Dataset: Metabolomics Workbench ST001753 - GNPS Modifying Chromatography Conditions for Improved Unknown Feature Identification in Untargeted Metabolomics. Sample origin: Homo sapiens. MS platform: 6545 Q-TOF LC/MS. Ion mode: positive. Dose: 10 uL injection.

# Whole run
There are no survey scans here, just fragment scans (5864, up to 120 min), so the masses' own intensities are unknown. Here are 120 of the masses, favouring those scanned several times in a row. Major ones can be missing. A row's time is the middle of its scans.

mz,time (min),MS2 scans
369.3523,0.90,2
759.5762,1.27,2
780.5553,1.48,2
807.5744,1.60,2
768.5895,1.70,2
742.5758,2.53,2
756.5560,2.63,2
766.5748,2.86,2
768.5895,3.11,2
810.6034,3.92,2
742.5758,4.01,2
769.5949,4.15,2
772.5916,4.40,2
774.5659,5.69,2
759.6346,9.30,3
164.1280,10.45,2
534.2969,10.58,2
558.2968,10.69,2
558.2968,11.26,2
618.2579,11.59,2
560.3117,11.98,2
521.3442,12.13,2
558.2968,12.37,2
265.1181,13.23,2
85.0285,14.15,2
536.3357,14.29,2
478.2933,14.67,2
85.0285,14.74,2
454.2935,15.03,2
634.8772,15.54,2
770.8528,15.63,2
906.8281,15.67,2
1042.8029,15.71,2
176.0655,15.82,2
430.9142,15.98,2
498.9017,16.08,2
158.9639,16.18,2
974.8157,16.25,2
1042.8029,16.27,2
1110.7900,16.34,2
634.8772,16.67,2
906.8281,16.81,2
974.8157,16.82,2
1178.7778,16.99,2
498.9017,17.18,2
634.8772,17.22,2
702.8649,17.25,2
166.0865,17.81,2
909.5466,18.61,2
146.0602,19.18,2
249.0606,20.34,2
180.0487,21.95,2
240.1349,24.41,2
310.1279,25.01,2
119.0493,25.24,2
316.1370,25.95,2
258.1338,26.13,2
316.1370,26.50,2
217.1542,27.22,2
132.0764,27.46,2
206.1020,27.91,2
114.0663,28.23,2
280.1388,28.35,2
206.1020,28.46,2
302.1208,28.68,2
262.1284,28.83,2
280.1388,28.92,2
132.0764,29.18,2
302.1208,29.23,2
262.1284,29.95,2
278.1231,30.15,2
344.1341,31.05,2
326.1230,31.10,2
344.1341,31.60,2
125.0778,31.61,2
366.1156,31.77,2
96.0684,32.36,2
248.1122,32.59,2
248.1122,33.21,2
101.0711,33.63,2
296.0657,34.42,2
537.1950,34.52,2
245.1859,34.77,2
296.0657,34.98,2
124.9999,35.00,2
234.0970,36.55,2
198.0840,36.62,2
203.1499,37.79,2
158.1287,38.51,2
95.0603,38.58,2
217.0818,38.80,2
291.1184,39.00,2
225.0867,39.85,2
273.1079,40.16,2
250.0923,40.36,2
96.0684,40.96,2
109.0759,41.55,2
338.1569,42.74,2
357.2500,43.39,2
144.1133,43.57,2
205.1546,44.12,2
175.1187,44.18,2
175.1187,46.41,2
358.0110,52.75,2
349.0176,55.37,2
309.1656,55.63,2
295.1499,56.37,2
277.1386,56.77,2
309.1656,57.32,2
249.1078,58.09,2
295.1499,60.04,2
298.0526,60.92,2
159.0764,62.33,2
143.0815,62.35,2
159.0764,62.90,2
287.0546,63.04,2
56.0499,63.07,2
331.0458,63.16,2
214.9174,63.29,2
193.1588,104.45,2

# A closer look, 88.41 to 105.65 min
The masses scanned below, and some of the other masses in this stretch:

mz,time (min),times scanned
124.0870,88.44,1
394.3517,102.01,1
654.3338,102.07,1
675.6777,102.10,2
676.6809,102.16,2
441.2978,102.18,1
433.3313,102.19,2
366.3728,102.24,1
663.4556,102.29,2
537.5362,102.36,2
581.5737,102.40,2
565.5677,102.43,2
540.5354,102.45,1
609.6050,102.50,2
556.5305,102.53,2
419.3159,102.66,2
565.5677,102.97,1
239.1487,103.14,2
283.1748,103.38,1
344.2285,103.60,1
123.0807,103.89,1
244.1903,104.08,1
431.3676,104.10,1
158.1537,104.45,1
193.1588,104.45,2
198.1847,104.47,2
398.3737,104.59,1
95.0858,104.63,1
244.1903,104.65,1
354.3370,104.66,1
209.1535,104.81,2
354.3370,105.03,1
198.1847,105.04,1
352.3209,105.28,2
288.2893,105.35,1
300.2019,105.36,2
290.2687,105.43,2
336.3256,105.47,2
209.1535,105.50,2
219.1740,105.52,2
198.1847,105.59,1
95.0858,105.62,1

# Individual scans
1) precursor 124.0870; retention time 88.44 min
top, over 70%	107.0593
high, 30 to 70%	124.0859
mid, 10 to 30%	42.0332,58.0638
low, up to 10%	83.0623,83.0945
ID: Likely formula C6H9N3 ([M+H]+, ion C6H10N3+). (p = 0.87).
Peak assignments: m/z 42.0332 C2H4N+ (loss of C4H6N2); m/z 107.0593 C6H7N2+ (loss of NH3); m/z 124.0859 precursor

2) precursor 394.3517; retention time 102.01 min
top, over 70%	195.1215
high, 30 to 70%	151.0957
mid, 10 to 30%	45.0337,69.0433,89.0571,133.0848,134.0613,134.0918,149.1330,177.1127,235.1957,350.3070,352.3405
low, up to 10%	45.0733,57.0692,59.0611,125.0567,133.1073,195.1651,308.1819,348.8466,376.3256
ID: Likely formula C21H44O5 ([M+NH4]+, ion C21H48NO5+). (p = 0.91). Class: Organooxygen compounds. This scan alone may not settle the call.
Candidates for C21H44O5 [M+NH4]+, with the chance of each: 2-[2-[2-(2-tridecoxyethoxy)ethoxy]ethoxy]ethanol, CCCCCCCCCCCCCOCCOCCOCCOCCO, p=12%; 2-[2-[2-(2-tridecan-7-yloxyethoxy)ethoxy]ethoxy]ethanol, CCCCCCC(CCCCCC)OCCOCCOCCOCCO, p=6%; CCCCCCCCCCCC(C)OCCOCCOCCOCCO (in silico), p=4%; none of these, p=78%
Peak assignments: m/z 45.0337 C2H5O+; m/z 57.0692 C4H9+; m/z 149.1330 C11H17+; m/z 151.0957 C6H15O4+; m/z 195.1215 C8H19O5+

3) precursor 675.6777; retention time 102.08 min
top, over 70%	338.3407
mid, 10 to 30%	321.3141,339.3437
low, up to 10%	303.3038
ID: Ion formula C44H87N2O2+; adduct and structure open. (p = 0.99).
Peak assignments: m/z 321.3141 C22H41O+; m/z 338.3407 C22H44NO+

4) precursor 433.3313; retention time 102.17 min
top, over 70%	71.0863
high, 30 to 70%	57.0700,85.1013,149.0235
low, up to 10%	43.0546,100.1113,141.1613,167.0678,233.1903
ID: Ion formula C27H45O4+; adduct and structure open. (p = 1.00). Class: Benzene and substituted derivatives.
Peak assignments: m/z 43.0546 C3H7+; m/z 57.0700 C4H9+; m/z 71.0863 C5H11+; m/z 85.1013 C6H13+; m/z 149.0235 C8H5O3+

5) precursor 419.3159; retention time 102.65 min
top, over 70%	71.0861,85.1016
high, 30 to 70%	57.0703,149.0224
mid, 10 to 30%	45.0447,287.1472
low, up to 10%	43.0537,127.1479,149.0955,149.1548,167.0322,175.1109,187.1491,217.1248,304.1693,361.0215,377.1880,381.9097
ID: [M+H]+, C26H42O4, CC(CCOC(=O)c1ccccc1C(=O)OCCC(C)CC(C)(C)C)CC(C)(C)C, Bis(3,5,5-trimethylhexyl) phthalate [level 2] Regioisomers cannot be ruled out by MS2.
Peak assignments: m/z 43.0537 C3H7+; m/z 57.0703 C4H9+; m/z 71.0861 C5H11+; m/z 85.1016 C6H13+; m/z 127.1479 C9H19+; m/z 149.0224 C8H5O3+

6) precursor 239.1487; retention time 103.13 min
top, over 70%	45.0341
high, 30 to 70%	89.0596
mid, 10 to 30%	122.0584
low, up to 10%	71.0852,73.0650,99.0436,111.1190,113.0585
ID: Likely formula C10H22O6 ([M+H]+, ion C10H23O6+). (p = 0.91). Class: Organooxygen compounds.
Peak assignments: m/z 45.0341 C2H5O+; m/z 71.0852 C5H11+; m/z 73.0650 C4H9O+; m/z 89.0596 C4H9O2+; m/z 99.0436 C5H7O2+

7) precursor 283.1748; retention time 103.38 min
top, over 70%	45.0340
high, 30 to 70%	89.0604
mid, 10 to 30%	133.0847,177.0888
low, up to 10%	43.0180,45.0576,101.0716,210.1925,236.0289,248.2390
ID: Hexaethylene glycol, OCCOCCOCCOCCOCCOCCO or a close isomer (C12H26O7, [M+H]+). (p = 0.95).
Candidates for C12H26O7 [M+H]+, with the chance of each: Hexaethylene glycol, OCCOCCOCCOCCOCCOCCO, p=48%; none of these, p=52%
Peak assignments: m/z 43.0180 C2H3O+; m/z 45.0340 C2H5O+; m/z 89.0604 C4H9O2+

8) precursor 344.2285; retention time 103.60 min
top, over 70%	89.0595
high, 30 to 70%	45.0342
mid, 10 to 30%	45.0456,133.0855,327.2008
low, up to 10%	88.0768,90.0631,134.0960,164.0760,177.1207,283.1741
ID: heptaethylene glycol, OCCOCCOCCOCCOCCOCCOCCO; C14H30O8, [M+NH4]+. No standard was run. (p = 0.95). Class: Organooxygen compounds.
Candidates for C14H30O8 [M+NH4]+, with the chance of each: heptaethylene glycol, OCCOCCOCCOCCOCCOCCOCCO, p=95%; none of these, p=5%
Peak assignments: m/z 45.0342 C2H5O+; m/z 89.0595 C4H9O2+; m/z 133.0855 C6H13O3+; m/z 283.1741 C12H27O7+ (loss of C2H7NO); m/z 327.2008 C14H31O8+ (loss of NH3)

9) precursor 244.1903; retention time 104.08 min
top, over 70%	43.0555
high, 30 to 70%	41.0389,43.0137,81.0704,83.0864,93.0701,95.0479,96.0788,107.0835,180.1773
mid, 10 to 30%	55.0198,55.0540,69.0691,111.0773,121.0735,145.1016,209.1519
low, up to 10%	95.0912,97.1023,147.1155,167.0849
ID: Ion formula probably C13H26NO3+. Another ion of the same compound would help confirm this.

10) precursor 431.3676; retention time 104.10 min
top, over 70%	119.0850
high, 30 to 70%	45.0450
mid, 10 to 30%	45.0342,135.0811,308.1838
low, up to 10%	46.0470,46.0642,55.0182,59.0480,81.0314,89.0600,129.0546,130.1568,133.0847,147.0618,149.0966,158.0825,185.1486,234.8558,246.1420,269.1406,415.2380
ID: Low-mass fragments fit 135.0811 C9H11O+, 129.0546 C6H9O3+, 119.0850 C9H11+, 55.0182 C3H3O+, 45.0342 C2H5O+. No confident formula. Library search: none.

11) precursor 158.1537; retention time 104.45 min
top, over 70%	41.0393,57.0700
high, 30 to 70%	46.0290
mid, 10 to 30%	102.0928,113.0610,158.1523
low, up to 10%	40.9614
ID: Likely formula C9H19NO ([M+H]+, ion C9H20NO+). (p = 0.98). Class: Carboxylic acids and derivatives.
Peak assignments: m/z 41.0393 C3H5+; m/z 46.0290 CH4NO+; m/z 57.0700 C4H9+; m/z 158.1523 precursor

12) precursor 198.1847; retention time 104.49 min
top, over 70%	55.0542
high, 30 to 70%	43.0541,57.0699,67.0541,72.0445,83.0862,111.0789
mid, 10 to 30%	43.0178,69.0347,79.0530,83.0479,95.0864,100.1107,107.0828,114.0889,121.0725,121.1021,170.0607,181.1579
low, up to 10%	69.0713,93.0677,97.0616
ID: Ion formula C12H24NO+; adduct and structure open. (p = 0.93).
Candidates, with the chance of each: Azacyclotridecan-2-one, O=C1CCCCCCCCCCCN1 as [M+H]+, p=35%; 3-hydroxydodecanamide, CCCCCCCCCC(O)CC(N)=O as [M+H-H2O]+, p=5%; none of these, p=60%
Peak assignments: m/z 43.0178 C2H3O+; m/z 43.0541 C3H7+; m/z 55.0542 C4H7+; m/z 57.0699 C4H9+; m/z 67.0541 C5H7+; m/z 72.0445 C3H6NO+; m/z 83.0862 C6H11+; m/z 95.0864 C7H11+; m/z 181.1579 C12H21O+ (loss of NH3)

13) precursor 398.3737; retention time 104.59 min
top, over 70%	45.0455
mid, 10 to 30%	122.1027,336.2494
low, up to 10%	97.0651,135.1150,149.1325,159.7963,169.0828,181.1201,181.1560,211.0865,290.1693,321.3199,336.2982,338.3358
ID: Low-mass fragments fit 149.1325 C11H17+. Ranked ion formulas (unconfirmed): C23H48N3O2+, score 0.15. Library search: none.

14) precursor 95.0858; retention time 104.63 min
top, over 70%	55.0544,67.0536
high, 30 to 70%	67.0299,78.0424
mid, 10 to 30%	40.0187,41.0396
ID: Ion formula C7H11+; adduct and structure open. This scan alone may not settle the call. (p = 0.98).
Peak assignments: m/z 55.0544 C4H7+ (loss of C3H4); m/z 67.0536 C5H7+ (loss of C2H4)

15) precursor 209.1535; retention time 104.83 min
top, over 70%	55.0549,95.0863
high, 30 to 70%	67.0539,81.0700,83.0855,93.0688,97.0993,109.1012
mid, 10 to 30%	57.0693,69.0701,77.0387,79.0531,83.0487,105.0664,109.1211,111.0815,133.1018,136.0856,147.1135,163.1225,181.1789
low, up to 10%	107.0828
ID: Ion formula C13H21O2+; adduct and structure open. (p = 1.00).
Peak assignments: m/z 55.0549 C4H7+; m/z 57.0693 C4H9+; m/z 67.0539 C5H7+; m/z 69.0701 C5H9+; m/z 77.0387 C6H5+; m/z 81.0700 C6H9+; m/z 83.0487 C5H7O+; m/z 83.0855 C6H11+; m/z 93.0688 C7H9+; m/z 95.0863 C7H11+; m/z 109.1012 C8H13+; m/z 133.1018 C10H13+ (loss of C3H8O2)

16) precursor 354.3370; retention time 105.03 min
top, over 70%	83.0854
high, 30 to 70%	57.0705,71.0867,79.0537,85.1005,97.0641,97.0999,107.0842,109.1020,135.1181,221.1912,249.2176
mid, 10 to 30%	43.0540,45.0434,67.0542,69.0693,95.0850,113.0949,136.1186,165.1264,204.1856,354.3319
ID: Ion formula C22H44NO2+; adduct and structure open. (p = 0.99).
Peak assignments: m/z 43.0540 C3H7+; m/z 57.0705 C4H9+; m/z 67.0542 C5H7+; m/z 69.0693 C5H9+; m/z 79.0537 C6H7+; m/z 83.0854 C6H11+; m/z 85.1005 C6H13+; m/z 95.0850 C7H11+; m/z 97.0641 C6H9O+; m/z 109.1020 C8H13+; m/z 165.1264 C11H17O+

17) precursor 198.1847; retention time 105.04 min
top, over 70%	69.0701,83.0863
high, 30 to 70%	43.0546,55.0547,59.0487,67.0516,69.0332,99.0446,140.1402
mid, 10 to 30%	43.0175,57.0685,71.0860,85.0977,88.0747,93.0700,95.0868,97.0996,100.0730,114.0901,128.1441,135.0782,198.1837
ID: Ion formula probably C12H24NO+. (p = 0.86).
Candidates for C12H23NO [M+H]+, with the chance of each: Azacyclotridecan-2-one, O=C1CCCCCCCCCCCN1, p=35%; none of these, p=65%
Peak assignments: m/z 43.0175 C2H3O+; m/z 43.0546 C3H7+; m/z 55.0547 C4H7+; m/z 59.0487 C3H7O+; m/z 69.0332 C4H5O+; m/z 69.0701 C5H9+; m/z 71.0860 C5H11+; m/z 83.0863 C6H11+; m/z 88.0747 C4H10NO+; m/z 93.0700 C7H9+; m/z 128.1441 C8H18N+ (loss of C4H6O); m/z 198.1837 precursor

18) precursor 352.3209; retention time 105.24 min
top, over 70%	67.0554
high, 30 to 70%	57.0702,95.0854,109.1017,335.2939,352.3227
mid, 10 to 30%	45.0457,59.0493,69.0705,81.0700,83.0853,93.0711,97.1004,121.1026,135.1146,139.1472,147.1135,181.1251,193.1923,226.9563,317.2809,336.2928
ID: Ion formula C22H42NO2+; adduct and structure open.

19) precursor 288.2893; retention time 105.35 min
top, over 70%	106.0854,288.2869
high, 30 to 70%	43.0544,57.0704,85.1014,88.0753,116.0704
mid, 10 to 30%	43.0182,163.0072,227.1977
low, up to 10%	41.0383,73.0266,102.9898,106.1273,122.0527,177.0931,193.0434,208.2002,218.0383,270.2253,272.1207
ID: Ranked ion formulas (unconfirmed): C17H38NO2+, score 0.67. Top candidate: [M+H]+ of C17H37NO2. If C17H38NO2+: assigned ions: 106.0854 C4H12NO2+, 88.0753 C4H10NO+, 85.1014 C6H13+, 57.0704 C4H9+, 43.0544 C3H7+, 43.0182 C2H3O+, 41.0383 C3H5+. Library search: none.

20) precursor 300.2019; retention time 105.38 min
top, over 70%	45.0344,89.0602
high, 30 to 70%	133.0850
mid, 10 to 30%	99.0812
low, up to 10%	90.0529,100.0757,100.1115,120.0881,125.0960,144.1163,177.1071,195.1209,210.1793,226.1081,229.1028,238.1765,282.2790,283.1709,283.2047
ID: [M+NH4]+ of C12H26O7, probably Hexaethylene glycol, OCCOCCOCCOCCOCCOCCO. (p = 0.88).
Candidates for C12H26O7 [M+NH4]+, with the chance of each: Hexaethylene glycol, OCCOCCOCCOCCOCCOCCO, p=88%; none of these, p=12%
Peak assignments: m/z 45.0344 C2H5O+; m/z 89.0602 C4H9O2+; m/z 99.0812 C6H11O+; m/z 125.0960 C8H13O+; m/z 133.0850 C6H13O3+

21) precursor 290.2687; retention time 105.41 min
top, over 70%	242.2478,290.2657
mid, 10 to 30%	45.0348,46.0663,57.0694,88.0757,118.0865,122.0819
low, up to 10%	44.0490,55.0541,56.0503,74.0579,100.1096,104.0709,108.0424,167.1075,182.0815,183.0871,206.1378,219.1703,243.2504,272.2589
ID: Ranked ion formulas (unconfirmed): C16H36NO3+, score 0.82. If C16H36NO3+: assigned product ions: 272.2589 C16H34NO2+, 242.2478 C15H32NO+, 122.0819 C4H12NO3+, 118.0865 C5H12NO2+, 88.0757 C4H10NO+, 57.0694 C4H9+, 56.0503 C3H6N+, 55.0541 C4H7+, 44.0490 C2H6N+. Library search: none.

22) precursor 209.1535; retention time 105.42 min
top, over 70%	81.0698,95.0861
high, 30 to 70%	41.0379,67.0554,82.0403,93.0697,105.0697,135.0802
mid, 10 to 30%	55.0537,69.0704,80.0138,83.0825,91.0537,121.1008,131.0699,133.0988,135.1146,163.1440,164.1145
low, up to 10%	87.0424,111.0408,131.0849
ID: Ion formula C13H21O2+; adduct and structure open. (p = 1.00).
Peak assignments: m/z 41.0379 C3H5+; m/z 55.0537 C4H7+; m/z 69.0704 C5H9+; m/z 81.0698 C6H9+; m/z 91.0537 C7H7+; m/z 93.0697 C7H9+; m/z 95.0861 C7H11+; m/z 105.0697 C8H9+; m/z 121.1008 C9H13+ (loss of C4H8O2); m/z 131.0849 C10H11+; m/z 135.0802 C9H11O+ (loss of C4H10O)

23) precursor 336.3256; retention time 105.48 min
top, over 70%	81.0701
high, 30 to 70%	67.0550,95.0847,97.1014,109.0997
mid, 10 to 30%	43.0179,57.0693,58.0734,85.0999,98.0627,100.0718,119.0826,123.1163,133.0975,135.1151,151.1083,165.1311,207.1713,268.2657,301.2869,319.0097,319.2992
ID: Ion formula C22H42NO+; adduct and structure open. This scan alone may not settle the call.

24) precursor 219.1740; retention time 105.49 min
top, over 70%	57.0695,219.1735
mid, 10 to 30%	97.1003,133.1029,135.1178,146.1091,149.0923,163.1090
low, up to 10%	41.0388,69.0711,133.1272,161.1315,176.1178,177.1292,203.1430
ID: Likely formula C15H22O ([M+H]+, ion C15H23O+). This scan alone may not settle the call. (p = 0.92).
Candidates for C15H22O [M+H]+, with the chance of each: 3,5-Di-tert-butylbenzaldehyde, CC(C)(C)c1cc(C=O)cc(C(C)(C)C)c1, p=38%; none of these, p=62%
Peak assignments: m/z 41.0388 C3H5+; m/z 57.0695 C4H9+; m/z 97.1003 C7H13+; m/z 146.1091 C11H14+•; m/z 161.1315 C12H17+ (loss of C3H6O); m/z 219.1735 precursor

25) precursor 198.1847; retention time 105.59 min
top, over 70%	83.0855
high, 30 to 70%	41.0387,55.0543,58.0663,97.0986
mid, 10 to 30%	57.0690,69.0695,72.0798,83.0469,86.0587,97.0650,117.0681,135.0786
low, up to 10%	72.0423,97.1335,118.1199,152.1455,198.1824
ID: Likely formula C12H23NO ([M+H]+, ion C12H24NO+). (p = 0.82).
Candidates for C12H23NO [M+H]+, with the chance of each: Azacyclotridecan-2-one, O=C1CCCCCCCCCCCN1, p=13%; 3-ethylidene-N,N,2-trimethylheptanamide, CC=C(CCCC)C(C)C(=O)N(C)C, p=3%; none of these, p=84%
Peak assignments: m/z 41.0387 C3H5+; m/z 55.0543 C4H7+; m/z 57.0690 C4H9+; m/z 69.0695 C5H9+; m/z 72.0798 C4H10N+; m/z 83.0855 C6H11+; m/z 97.0650 C6H9O+

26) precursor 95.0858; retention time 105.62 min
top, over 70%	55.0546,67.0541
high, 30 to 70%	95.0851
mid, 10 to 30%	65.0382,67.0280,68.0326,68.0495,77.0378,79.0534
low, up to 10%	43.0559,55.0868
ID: Ion formula C7H11+; adduct and structure open. (p = 0.92).
Peak assignments: m/z 55.0546 C4H7+ (loss of C3H4); m/z 65.0382 C5H5+ (loss of C2H6); m/z 67.0541 C5H7+ (loss of C2H4); m/z 79.0534 C6H7+ (loss of CH4); m/z 95.0851 precursor

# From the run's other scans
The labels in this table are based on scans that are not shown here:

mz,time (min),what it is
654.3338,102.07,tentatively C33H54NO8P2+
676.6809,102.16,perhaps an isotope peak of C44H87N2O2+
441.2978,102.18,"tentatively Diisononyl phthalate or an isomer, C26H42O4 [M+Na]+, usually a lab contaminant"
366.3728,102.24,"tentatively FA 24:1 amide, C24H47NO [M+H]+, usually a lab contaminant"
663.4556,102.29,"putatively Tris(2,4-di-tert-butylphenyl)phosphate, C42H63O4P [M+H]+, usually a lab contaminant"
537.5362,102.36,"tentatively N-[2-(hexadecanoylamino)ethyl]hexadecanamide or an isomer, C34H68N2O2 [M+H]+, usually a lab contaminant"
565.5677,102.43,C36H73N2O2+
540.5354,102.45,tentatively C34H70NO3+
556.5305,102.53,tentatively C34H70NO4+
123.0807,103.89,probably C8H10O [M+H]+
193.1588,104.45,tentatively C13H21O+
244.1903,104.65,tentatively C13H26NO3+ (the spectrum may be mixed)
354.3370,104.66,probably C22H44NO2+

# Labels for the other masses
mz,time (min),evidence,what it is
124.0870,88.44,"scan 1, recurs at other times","probably C6H9N3 [M+H]+ (perhaps background, or a peak's tail)"
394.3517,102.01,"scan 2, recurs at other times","probably C21H44O5 [M+NH4]+ (perhaps background, or a peak's tail)"
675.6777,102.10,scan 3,C44H87N2O2+
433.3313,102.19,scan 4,C27H45O4+
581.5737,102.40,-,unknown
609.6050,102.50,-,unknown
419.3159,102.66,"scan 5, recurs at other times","putatively Bis(3,5,5-trimethylhexyl) phthalate or an isomer, C26H42O4 [M+H]+, usually a lab contaminant (perhaps background, or a peak's tail)"
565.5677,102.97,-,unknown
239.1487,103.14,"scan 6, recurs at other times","probably C10H22O6 [M+H]+ (perhaps background, or a peak's tail)"
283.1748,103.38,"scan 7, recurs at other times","Hexaethylene glycol or an isomer, C12H26O7 [M+H]+, usually a lab contaminant (perhaps background, or a peak's tail)"
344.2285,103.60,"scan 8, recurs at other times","heptaethylene glycol, C14H30O8 [M+NH4]+, usually a lab contaminant (perhaps background, or a peak's tail)"
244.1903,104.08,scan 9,tentatively C13H26NO3+
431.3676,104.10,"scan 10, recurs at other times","unknown (perhaps background, or a peak's tail)"
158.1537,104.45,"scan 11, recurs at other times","probably C9H19NO [M+H]+ (perhaps background, or a peak's tail)"
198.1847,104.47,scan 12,C12H24NO+
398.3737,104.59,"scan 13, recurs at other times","unknown (perhaps background, or a peak's tail)"
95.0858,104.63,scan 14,probably C7H11+
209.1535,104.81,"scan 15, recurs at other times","C13H21O2+ (perhaps background, or a peak's tail)"
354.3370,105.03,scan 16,C22H44NO2+
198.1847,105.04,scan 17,tentatively C12H24NO+
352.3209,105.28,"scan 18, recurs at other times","probably C22H42NO2+ (perhaps background, or a peak's tail)"
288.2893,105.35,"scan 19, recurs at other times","unknown (perhaps background, or a peak's tail)"
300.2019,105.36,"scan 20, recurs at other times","likely Hexaethylene glycol, C12H26O7 [M+NH4]+, usually a lab contaminant (perhaps background, or a peak's tail)"
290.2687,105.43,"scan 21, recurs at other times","unknown (perhaps background, or a peak's tail)"
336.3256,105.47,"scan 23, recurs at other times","probably C22H42NO+ (perhaps background, or a peak's tail)"
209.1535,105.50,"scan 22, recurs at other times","C13H21O2+ (perhaps background, or a peak's tail)"
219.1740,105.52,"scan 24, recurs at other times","probably C15H22O [M+H]+ (perhaps background, or a peak's tail)"
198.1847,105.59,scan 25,probably C12H23NO [M+H]+
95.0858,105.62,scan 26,C7H11+